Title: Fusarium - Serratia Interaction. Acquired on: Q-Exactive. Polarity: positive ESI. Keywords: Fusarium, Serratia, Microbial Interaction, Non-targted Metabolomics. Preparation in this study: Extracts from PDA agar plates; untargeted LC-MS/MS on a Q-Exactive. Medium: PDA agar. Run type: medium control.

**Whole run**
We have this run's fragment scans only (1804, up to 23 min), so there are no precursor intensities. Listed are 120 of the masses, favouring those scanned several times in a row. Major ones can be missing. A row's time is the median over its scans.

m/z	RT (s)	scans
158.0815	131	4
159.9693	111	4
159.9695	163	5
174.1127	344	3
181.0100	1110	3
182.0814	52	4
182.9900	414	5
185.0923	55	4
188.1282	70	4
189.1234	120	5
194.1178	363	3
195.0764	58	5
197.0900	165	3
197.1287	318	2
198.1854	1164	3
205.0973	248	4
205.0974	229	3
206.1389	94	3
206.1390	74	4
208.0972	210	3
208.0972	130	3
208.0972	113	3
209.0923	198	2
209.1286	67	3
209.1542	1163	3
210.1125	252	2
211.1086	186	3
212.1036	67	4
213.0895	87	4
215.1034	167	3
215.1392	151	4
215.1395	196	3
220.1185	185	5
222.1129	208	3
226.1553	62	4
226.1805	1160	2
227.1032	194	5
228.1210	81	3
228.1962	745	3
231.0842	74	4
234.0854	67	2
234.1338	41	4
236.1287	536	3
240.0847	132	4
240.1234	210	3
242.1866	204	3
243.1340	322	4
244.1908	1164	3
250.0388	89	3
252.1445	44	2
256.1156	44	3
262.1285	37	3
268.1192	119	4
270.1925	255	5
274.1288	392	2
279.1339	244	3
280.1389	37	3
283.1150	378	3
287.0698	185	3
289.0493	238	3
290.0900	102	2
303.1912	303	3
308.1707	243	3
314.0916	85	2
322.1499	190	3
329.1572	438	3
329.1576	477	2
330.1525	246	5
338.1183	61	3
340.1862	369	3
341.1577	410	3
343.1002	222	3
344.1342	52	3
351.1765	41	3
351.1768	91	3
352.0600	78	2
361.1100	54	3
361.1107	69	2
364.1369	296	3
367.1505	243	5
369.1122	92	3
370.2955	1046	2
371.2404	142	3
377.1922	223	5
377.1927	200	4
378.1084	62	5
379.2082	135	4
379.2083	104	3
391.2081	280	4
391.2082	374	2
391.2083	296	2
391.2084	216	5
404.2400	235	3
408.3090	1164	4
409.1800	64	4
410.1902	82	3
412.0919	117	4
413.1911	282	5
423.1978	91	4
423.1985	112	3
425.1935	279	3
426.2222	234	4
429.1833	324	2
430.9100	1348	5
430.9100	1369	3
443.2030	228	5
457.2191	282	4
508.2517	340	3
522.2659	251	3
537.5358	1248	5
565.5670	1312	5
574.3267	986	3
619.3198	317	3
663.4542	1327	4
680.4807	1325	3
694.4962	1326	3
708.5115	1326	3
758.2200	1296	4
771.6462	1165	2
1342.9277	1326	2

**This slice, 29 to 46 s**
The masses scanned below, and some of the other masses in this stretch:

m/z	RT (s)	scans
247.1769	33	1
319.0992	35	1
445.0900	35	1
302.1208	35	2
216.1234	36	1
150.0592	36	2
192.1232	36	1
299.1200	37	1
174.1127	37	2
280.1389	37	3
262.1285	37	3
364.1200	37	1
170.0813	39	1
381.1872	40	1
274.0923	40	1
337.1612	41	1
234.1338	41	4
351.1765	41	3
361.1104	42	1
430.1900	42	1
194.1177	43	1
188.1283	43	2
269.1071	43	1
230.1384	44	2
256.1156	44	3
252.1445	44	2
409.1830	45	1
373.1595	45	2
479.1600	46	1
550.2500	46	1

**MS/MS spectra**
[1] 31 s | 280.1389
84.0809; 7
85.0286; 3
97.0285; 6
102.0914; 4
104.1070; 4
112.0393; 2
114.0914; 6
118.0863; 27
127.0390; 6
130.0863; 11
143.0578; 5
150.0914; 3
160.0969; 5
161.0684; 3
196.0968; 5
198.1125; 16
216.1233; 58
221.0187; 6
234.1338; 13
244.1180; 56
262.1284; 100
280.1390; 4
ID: Level 3: related to the [M+H]+ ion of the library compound, CC(C)CC(NC(C=O)C(O)C(O)C(O)CO)C(=O)O, with -CH2 (-14.0157 Da). Ion C11H22NO7+, neutral C11H21NO7. Suggests one CH2 fewer (demethylated form or lower homolog). The formula is firmer than the structure.
Annotated peaks: 85.0286 C4H5O2+; 97.0285 C5H5O2+; 114.0914 C6H12NO+; 118.0863 C5H12NO2+; 127.0390 C6H7O3+; 150.0914 C9H12NO+; 160.0969 C7H14NO3+; 196.0968 C10H14NO3+; 198.1125 C10H16NO3+; 216.1233 C10H18NO4+; 234.1338 C10H20NO5+; 244.1180 C11H18NO5+; 262.1284 C11H20NO6+; 280.1390 C11H22NO7+ precursor

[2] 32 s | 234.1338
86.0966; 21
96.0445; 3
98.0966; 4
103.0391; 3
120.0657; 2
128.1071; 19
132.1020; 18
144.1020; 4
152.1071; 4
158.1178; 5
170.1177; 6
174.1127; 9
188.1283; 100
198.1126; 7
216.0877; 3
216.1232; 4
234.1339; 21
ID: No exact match. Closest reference: a known compound, CC(C)CC(NCC(O)C(O)CO)C(=O)O ([M+H]+ 236.1492), shifted by -2.0157 (-H2). Formula C10H19NO5, [M+H]+. The formula is firmer than the structure.
Annotated peaks: 86.0966 C5H12N+; 98.0966 C6H12N+; 132.1020 C6H14NO2+; 144.1020 C7H14NO2+; 152.1071 C9H14NO+; 170.1177 C9H16NO2+; 188.1283 C9H18NO3+; 198.1126 C10H16NO3+; 216.1232 C10H18NO4+; 234.1339 C10H20NO5+ precursor

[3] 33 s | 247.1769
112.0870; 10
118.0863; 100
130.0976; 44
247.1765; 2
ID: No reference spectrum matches. Tentative formulas, best first: C10H23N4O3+, score 0.56. The first would be C10H22N4O3 as [M+H]+. Assuming C10H23N4O3+: fragment formulas: 130.0976 C5H12N3O+, 118.0863 C5H12NO2+, 112.0870 C5H10N3+.

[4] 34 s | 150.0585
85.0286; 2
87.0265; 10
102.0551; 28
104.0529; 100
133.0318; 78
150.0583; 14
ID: Composition C5H12NO2S+; not identified further. Class: Carboxylic acids and derivatives.
Annotated peaks: 87.0265 C4H7S+; 102.0551 C4H8NO2+; 104.0529 C4H10NS+; 133.0318 C5H9O2S+; 150.0583 C5H12NO2S+ precursor

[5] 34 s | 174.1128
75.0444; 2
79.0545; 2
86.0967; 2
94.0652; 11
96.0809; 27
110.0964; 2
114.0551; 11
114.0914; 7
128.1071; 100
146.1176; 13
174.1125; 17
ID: Composition C8H16NO3+; not identified further. Class: Carboxylic acids and derivatives.
Annotated peaks: 94.0652 C6H8N+; 96.0809 C6H10N+; 114.0551 C5H8NO2+; 114.0914 C6H12NO+; 128.1071 C7H14NO+; 146.1176 C7H16NO2+; 174.1125 C8H16NO3+ precursor

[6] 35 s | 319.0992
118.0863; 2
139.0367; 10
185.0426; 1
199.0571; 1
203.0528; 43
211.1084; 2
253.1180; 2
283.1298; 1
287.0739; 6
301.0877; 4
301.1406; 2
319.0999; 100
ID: Ion C11H20NaO9+, likely [M+Na]+ of C11H20O9; structure open.
Annotated peaks: 139.0367 C5H8NaO3+; 203.0528 C6H12NaO6+; 287.0739 C10H16NaO8+; 319.0999 C11H20NaO9+ precursor

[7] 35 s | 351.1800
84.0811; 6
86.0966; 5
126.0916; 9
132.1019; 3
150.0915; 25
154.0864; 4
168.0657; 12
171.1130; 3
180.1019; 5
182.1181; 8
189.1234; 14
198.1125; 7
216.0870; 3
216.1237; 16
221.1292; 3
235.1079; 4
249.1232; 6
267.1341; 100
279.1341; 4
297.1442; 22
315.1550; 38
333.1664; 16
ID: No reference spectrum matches. No formula scored well. Low-mass fragments fit 150.0915 C9H12NO+, 126.0916 C7H12NO+, 84.0811 C5H10N+.

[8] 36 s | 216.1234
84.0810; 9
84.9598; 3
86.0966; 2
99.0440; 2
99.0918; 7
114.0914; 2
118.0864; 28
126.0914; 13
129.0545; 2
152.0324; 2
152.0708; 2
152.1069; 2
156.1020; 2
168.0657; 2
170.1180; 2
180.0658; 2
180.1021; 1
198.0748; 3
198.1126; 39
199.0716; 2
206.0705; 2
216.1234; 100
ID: Composition C10H18NO4+; not identified further. Possibly formed in the source.
Annotated peaks: 84.0810 C5H10N+; 86.0966 C5H12N+; 99.0440 C5H7O2+; 114.0914 C6H12NO+; 118.0864 C5H12NO2+; 126.0914 C7H12NO+; 129.0545 C6H9O3+; 152.0708 C8H10NO2+; 152.1069 C9H14NO+; 156.1020 C8H14NO2+; 168.0657 C8H10NO3+; 170.1180 C9H16NO2+; 198.1126 C10H16NO3+; 216.1234 C10H18NO4+ precursor

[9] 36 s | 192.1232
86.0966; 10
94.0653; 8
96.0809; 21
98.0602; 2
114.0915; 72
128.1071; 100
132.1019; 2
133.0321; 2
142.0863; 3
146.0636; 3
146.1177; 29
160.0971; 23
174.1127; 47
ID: Ion C8H18NO4+, likely [M+H]+ of C8H17NO4; structure open. Class: Carboxylic acids and derivatives.
Chance of each structure for C8H17NO4 [M+H]+: CC(C)C(NC(C)C(O)O)C(=O)O (0.13); other (0.87)
Annotated peaks: 86.0966 C5H12N+; 94.0653 C6H8N+; 96.0809 C6H10N+; 114.0915 C6H12NO+; 128.1071 C7H14NO+; 146.1177 C7H16NO2+; 160.0971 C7H14NO3+; 174.1127 C8H16NO3+

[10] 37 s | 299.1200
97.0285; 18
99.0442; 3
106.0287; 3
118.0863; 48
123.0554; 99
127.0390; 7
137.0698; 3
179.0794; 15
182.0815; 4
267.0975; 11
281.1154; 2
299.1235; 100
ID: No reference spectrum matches. No formula scored well. Low-mass fragments fit 127.0390 C6H7O3+, 123.0554 C6H7N2O+, 118.0863 C5H12NO2+, 97.0285 C5H5O2+.

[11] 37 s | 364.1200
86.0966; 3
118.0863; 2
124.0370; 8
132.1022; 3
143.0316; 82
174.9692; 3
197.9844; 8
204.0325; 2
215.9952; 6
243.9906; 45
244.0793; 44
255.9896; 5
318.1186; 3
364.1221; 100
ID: Ion C12H23NNaO10+, likely [M+Na]+ of C12H23NO10; structure open.
Annotated peaks: 124.0370 C4H7NNaO2+; 143.0316 C4H8NaO4+; 244.0793 C8H15NNaO6+; 364.1221 C12H23NNaO10+ precursor

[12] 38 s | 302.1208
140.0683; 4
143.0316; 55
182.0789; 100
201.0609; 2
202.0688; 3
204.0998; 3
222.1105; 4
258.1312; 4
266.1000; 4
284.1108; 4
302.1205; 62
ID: Comes out with scan 1, and the two masses fit one molecule, C11H21NO7, as [M+H]+ there and [M+Na]+ here. So this ion is probably C11H21NNaO7+.
Chance of each structure for C11H21NO7 [M+Na]+: CC(C)C(NC(C=O)C(O)C(O)C(O)CO)C(=O)O (0.13); N-(1-deoxy-fructopyranos-1-yl)-valine betaine, CC(C)C(NCC1(O)OCC(O)C(O)C1O)C(=O)O (0.05); other (0.82)
Annotated peaks: 140.0683 C5H11NNaO2+; 143.0316 C4H8NaO4+; 182.0789 C7H13NNaO3+; 222.1105 C10H17NNaO3+; 284.1108 C11H19NNaO6+; 302.1205 C11H21NNaO7+ precursor

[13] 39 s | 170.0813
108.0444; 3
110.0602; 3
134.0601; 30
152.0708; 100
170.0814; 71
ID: Composition C8H12NO3+; not identified further. Class: Pyridines and derivatives.
Annotated peaks: 134.0601 C8H8NO+; 152.0708 C8H10NO2+; 170.0814 C8H12NO3+ precursor

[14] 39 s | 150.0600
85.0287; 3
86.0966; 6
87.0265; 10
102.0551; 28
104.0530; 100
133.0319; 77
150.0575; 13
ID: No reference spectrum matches. No formula scored well. Low-mass fragments fit 102.0551 C4H8NO2+, 86.0966 C5H12N+.

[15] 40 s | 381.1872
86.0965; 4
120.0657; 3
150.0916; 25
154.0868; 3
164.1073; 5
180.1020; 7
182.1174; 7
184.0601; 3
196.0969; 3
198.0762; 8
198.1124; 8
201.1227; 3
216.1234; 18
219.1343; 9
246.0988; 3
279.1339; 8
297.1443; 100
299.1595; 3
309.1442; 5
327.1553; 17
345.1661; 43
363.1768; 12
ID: Ion C15H29N2O9+, likely [M+H]+ of C15H28N2O9; structure open. Class: Carboxylic acids and derivatives.
Annotated peaks: 86.0965 C5H12N+; 150.0916 C9H12NO+; 164.1073 C10H14NO+; 180.1020 C10H14NO2+; 182.1174 C10H16NO2+; 198.0762 C9H12NO4+; 198.1124 C10H16NO3+; 216.1234 C10H18NO4+; 219.1343 C9H19N2O4+; 279.1339 C14H19N2O4+; 297.1443 C14H21N2O5+; 309.1442 C15H21N2O5+; 327.1553 C15H23N2O6+; 345.1661 C15H25N2O7+; 363.1768 C15H27N2O8+

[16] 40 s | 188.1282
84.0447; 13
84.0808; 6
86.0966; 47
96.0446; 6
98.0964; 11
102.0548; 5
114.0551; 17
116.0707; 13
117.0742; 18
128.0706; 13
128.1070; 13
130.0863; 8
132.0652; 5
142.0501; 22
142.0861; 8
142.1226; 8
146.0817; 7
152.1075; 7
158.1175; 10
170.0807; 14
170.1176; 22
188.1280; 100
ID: Composition C9H18NO3+; not identified further. Possibly formed in the source.
Annotated peaks: 84.0447 C4H6NO+; 84.0808 C5H10N+; 86.0966 C5H12N+; 96.0446 C5H6NO+; 98.0964 C6H12N+; 102.0548 C4H8NO2+; 114.0551 C5H8NO2+; 116.0707 C5H10NO2+; 128.0706 C6H10NO2+; 128.1070 C7H14NO+; 130.0863 C6H12NO2+; 132.0652 C5H10NO3+; 142.0861 C7H12NO2+; 142.1226 C8H16NO+; 146.0817 C6H12NO3+; 152.1075 C9H14NO+; 158.1175 C8H16NO2+; 170.1176 C9H16NO2+; 188.1280 C9H18NO3+ precursor

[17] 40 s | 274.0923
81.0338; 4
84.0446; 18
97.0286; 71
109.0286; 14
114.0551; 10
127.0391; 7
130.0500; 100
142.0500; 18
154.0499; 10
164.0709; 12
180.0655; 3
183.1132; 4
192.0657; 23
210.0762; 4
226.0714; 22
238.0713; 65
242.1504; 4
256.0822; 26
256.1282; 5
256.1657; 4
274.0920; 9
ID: Composition C11H16NO7+; not identified further. Class: Carboxylic acids and derivatives.
Annotated peaks: 84.0446 C4H6NO+; 97.0286 C5H5O2+; 109.0286 C6H5O2+; 114.0551 C5H8NO2+; 127.0391 C6H7O3+; 130.0500 C5H8NO3+; 142.0500 C6H8NO3+; 154.0499 C7H8NO3+; 164.0709 C9H10NO2+; 192.0657 C10H10NO3+; 226.0714 C10H12NO5+; 238.0713 C11H12NO5+; 256.0822 C11H14NO6+; 274.0920 C11H16NO7+ precursor

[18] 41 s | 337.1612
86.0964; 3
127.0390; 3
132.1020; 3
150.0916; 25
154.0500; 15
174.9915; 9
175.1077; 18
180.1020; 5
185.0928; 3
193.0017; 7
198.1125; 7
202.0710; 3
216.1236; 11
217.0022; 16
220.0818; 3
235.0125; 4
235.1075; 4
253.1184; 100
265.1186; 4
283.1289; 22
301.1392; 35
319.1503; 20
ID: Ion C13H25N2O8+, likely [M+H]+ of C13H24N2O8; structure open. Class: Carboxylic acids and derivatives.
Annotated peaks: 150.0916 C9H12NO+; 154.0500 C7H8NO3+; 175.1077 C7H15N2O3+; 180.1020 C10H14NO2+; 198.1125 C10H16NO3+; 216.1236 C10H18NO4+; 253.1184 C12H17N2O4+; 265.1186 C13H17N2O4+; 283.1289 C13H19N2O5+; 301.1392 C13H21N2O6+; 319.1503 C13H23N2O7+

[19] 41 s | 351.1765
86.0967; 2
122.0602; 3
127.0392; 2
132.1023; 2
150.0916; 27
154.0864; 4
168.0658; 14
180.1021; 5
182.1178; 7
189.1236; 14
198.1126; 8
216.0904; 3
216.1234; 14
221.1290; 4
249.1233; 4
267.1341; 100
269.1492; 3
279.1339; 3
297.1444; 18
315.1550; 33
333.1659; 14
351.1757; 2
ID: Ion C14H27N2O8+, likely [M+H]+ of C14H26N2O8; structure open.
Annotated peaks: 150.0916 C9H12NO+; 168.0658 C8H10NO3+; 180.1021 C10H14NO2+; 182.1178 C10H16NO2+; 189.1236 C8H17N2O3+; 198.1126 C10H16NO3+; 216.1234 C10H18NO4+; 249.1233 C13H17N2O3+; 267.1341 C13H19N2O4+; 297.1444 C14H21N2O5+; 315.1550 C14H23N2O6+; 333.1659 C14H25N2O7+; 351.1757 C14H27N2O8+ precursor

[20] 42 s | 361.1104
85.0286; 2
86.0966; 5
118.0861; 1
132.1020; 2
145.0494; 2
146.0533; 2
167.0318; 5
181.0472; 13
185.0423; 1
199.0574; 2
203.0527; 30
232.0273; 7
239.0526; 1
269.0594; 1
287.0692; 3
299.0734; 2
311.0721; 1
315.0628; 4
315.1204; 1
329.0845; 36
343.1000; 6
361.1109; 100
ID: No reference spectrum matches. No formula scored well. Losses from the precursor: H2O to 343.1000, CH4O to 329.0845, C6H12O6 to 181.0472. Low-mass fragments fit 132.1020 C6H14NO2+, 86.0966 C5H12N+, 85.0286 C4H5O2+.

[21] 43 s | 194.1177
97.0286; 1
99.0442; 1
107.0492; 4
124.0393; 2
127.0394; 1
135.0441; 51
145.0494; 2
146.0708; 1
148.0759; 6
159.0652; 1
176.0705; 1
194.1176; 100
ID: [M]+ of C11H16NO2; a weak lead is (4-carboxyphenyl)methyl-trimethylazanium, C[N+](C)(C)Cc1ccc(C(=O)O)cc1 or something close to it.
Chance of each structure for C11H16NO2 [M]+: (4-carboxyphenyl)methyl-trimethylazanium, C[N+](C)(C)Cc1ccc(C(=O)O)cc1 (0.33); (3-carboxyphenyl)methyl-trimethylazanium, C[N+](C)(C)Cc1cccc(C(=O)O)c1 (0.06); other (0.61)
Annotated peaks: 107.0492 C7H7O+; 135.0441 C8H7O2+; 148.0759 C9H10NO+; 194.1176 C11H16NO2+ precursor

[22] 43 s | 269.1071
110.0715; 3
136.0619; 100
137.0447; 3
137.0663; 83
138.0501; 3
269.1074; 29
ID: Ion C10H14N5O4+, likely [M+H]+ of C10H13N5O4; structure open. The selected precursor is its M+1 isotope peak.

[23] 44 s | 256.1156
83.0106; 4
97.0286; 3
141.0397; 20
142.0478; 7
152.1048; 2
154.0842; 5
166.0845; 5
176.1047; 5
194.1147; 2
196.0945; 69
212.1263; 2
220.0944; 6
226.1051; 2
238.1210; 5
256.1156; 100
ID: Comes out with scan 2, and the two masses fit one molecule, C10H19NO5, as [M+H]+ there and [M+Na]+ here. [M+Na]+ of C10H19NO5; a weak lead is CC(C)CC(NC(C(=O)O)C(C)O)C(=O)O or something close to it. Class: Carboxylic acids and derivatives.
Annotated peaks: 83.0106 C2H4NaO2+; 142.0478 C4H9NNaO3+; 154.0842 C6H13NNaO2+; 166.0845 C7H13NNaO2+; 176.1047 C9H15NNaO+; 196.0945 C8H15NNaO3+; 256.1156 C10H19NNaO5+ precursor

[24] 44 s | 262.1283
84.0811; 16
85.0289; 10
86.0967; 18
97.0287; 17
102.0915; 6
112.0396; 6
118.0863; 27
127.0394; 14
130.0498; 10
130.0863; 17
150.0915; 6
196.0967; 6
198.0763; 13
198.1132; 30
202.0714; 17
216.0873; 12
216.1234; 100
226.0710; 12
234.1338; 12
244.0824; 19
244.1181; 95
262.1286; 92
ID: This mass peaks at the same time as that of scan 1, and together they fit one molecule, C11H21NO7, as [M+H]+ there and [M+H-H2O]+ here. So this ion is probably C11H20NO6+.
Annotated peaks: 84.0811 C5H10N+; 85.0289 C4H5O2+; 86.0967 C5H12N+; 97.0287 C5H5O2+; 102.0915 C5H12NO+; 112.0396 C5H6NO2+; 118.0863 C5H12NO2+; 127.0394 C6H7O3+; 130.0498 C5H8NO3+; 130.0863 C6H12NO2+; 150.0915 C9H12NO+; 196.0967 C10H14NO3+; 198.0763 C9H12NO4+; 198.1132 C10H16NO3+; 202.0714 C8H12NO5+; 216.0873 C9H14NO5+; 216.1234 C10H18NO4+; 234.1338 C10H20NO5+; 244.1181 C11H18NO5+; 262.1286 C11H20NO6+ precursor

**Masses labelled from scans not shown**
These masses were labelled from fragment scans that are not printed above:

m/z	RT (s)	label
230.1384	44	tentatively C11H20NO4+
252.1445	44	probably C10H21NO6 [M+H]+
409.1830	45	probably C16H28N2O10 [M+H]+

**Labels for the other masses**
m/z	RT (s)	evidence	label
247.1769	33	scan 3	not assigned
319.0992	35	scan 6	probably C11H20O9 [M+Na]+
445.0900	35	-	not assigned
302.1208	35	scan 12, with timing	probably [M+Na]+ of the molecule that gives 280.1389 (C11H21NO7)
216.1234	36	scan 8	C10H18NO4+
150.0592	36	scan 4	C5H12NO2S+
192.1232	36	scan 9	probably C8H17NO4 [M+H]+
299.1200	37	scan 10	not assigned
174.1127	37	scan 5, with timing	probably [M+H-H2O]+ of the molecule that gives 192.1232 (C8H17NO4)
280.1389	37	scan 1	probably C11H21NO7 [M+H]+
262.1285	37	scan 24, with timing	probably [M+H-H2O]+ of the molecule that gives 280.1389 (C11H21NO7)
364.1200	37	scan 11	probably C12H23NO10 [M+Na]+
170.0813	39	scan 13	C8H12NO3+
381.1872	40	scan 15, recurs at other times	probably C15H28N2O9 [M+H]+ (perhaps background, or a peak's tail)
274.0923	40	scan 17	C11H16NO7+
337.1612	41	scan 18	probably C13H24N2O8 [M+H]+
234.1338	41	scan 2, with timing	probably [M+H]+ of the molecule that gives 256.1156 (tentatively CC(C)CC(NC(C(=O)O)C(C)O)C(=O)O or an isomer)
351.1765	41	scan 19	probably C14H26N2O8 [M+H]+
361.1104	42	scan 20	not assigned
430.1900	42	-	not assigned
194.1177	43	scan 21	tentatively (4-carboxyphenyl)methyl-trimethylazanium or an isomer, C11H16NO2 [M]+, usually a lab contaminant
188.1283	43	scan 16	C9H18NO3+
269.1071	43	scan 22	perhaps an isotope peak of C10H14N5O4+
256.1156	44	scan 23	tentatively CC(C)CC(NC(C(=O)O)C(C)O)C(=O)O or an isomer, C10H19NO5 [M+Na]+
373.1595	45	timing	probably [M+Na]+ of the molecule that gives 351.1765 (C14H26N2O8)
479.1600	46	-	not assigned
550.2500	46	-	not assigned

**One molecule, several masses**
- At 36 s, 2 masses probably come from one molecule, C8H17NO4: 192.1232 [M+H]+ and 174.1127 [M+H-H2O]+.
- At 37 s, 3 masses probably come from one molecule, C11H21NO7: 280.1389 [M+H]+, 302.1208 [M+Na]+ and 262.1285 [M+H-H2O]+.
- At 41 s, 2 masses probably come from one molecule, C14H26N2O8: 351.1765 [M+H]+ and 373.1595 [M+Na]+.
- At 44 s, 2 masses probably come from one molecule, tentatively CC(C)CC(NC(C(=O)O)C(C)O)C(=O)O or an isomer (C10H19NO5): 256.1156 [M+Na]+ and 234.1338 [M+H]+.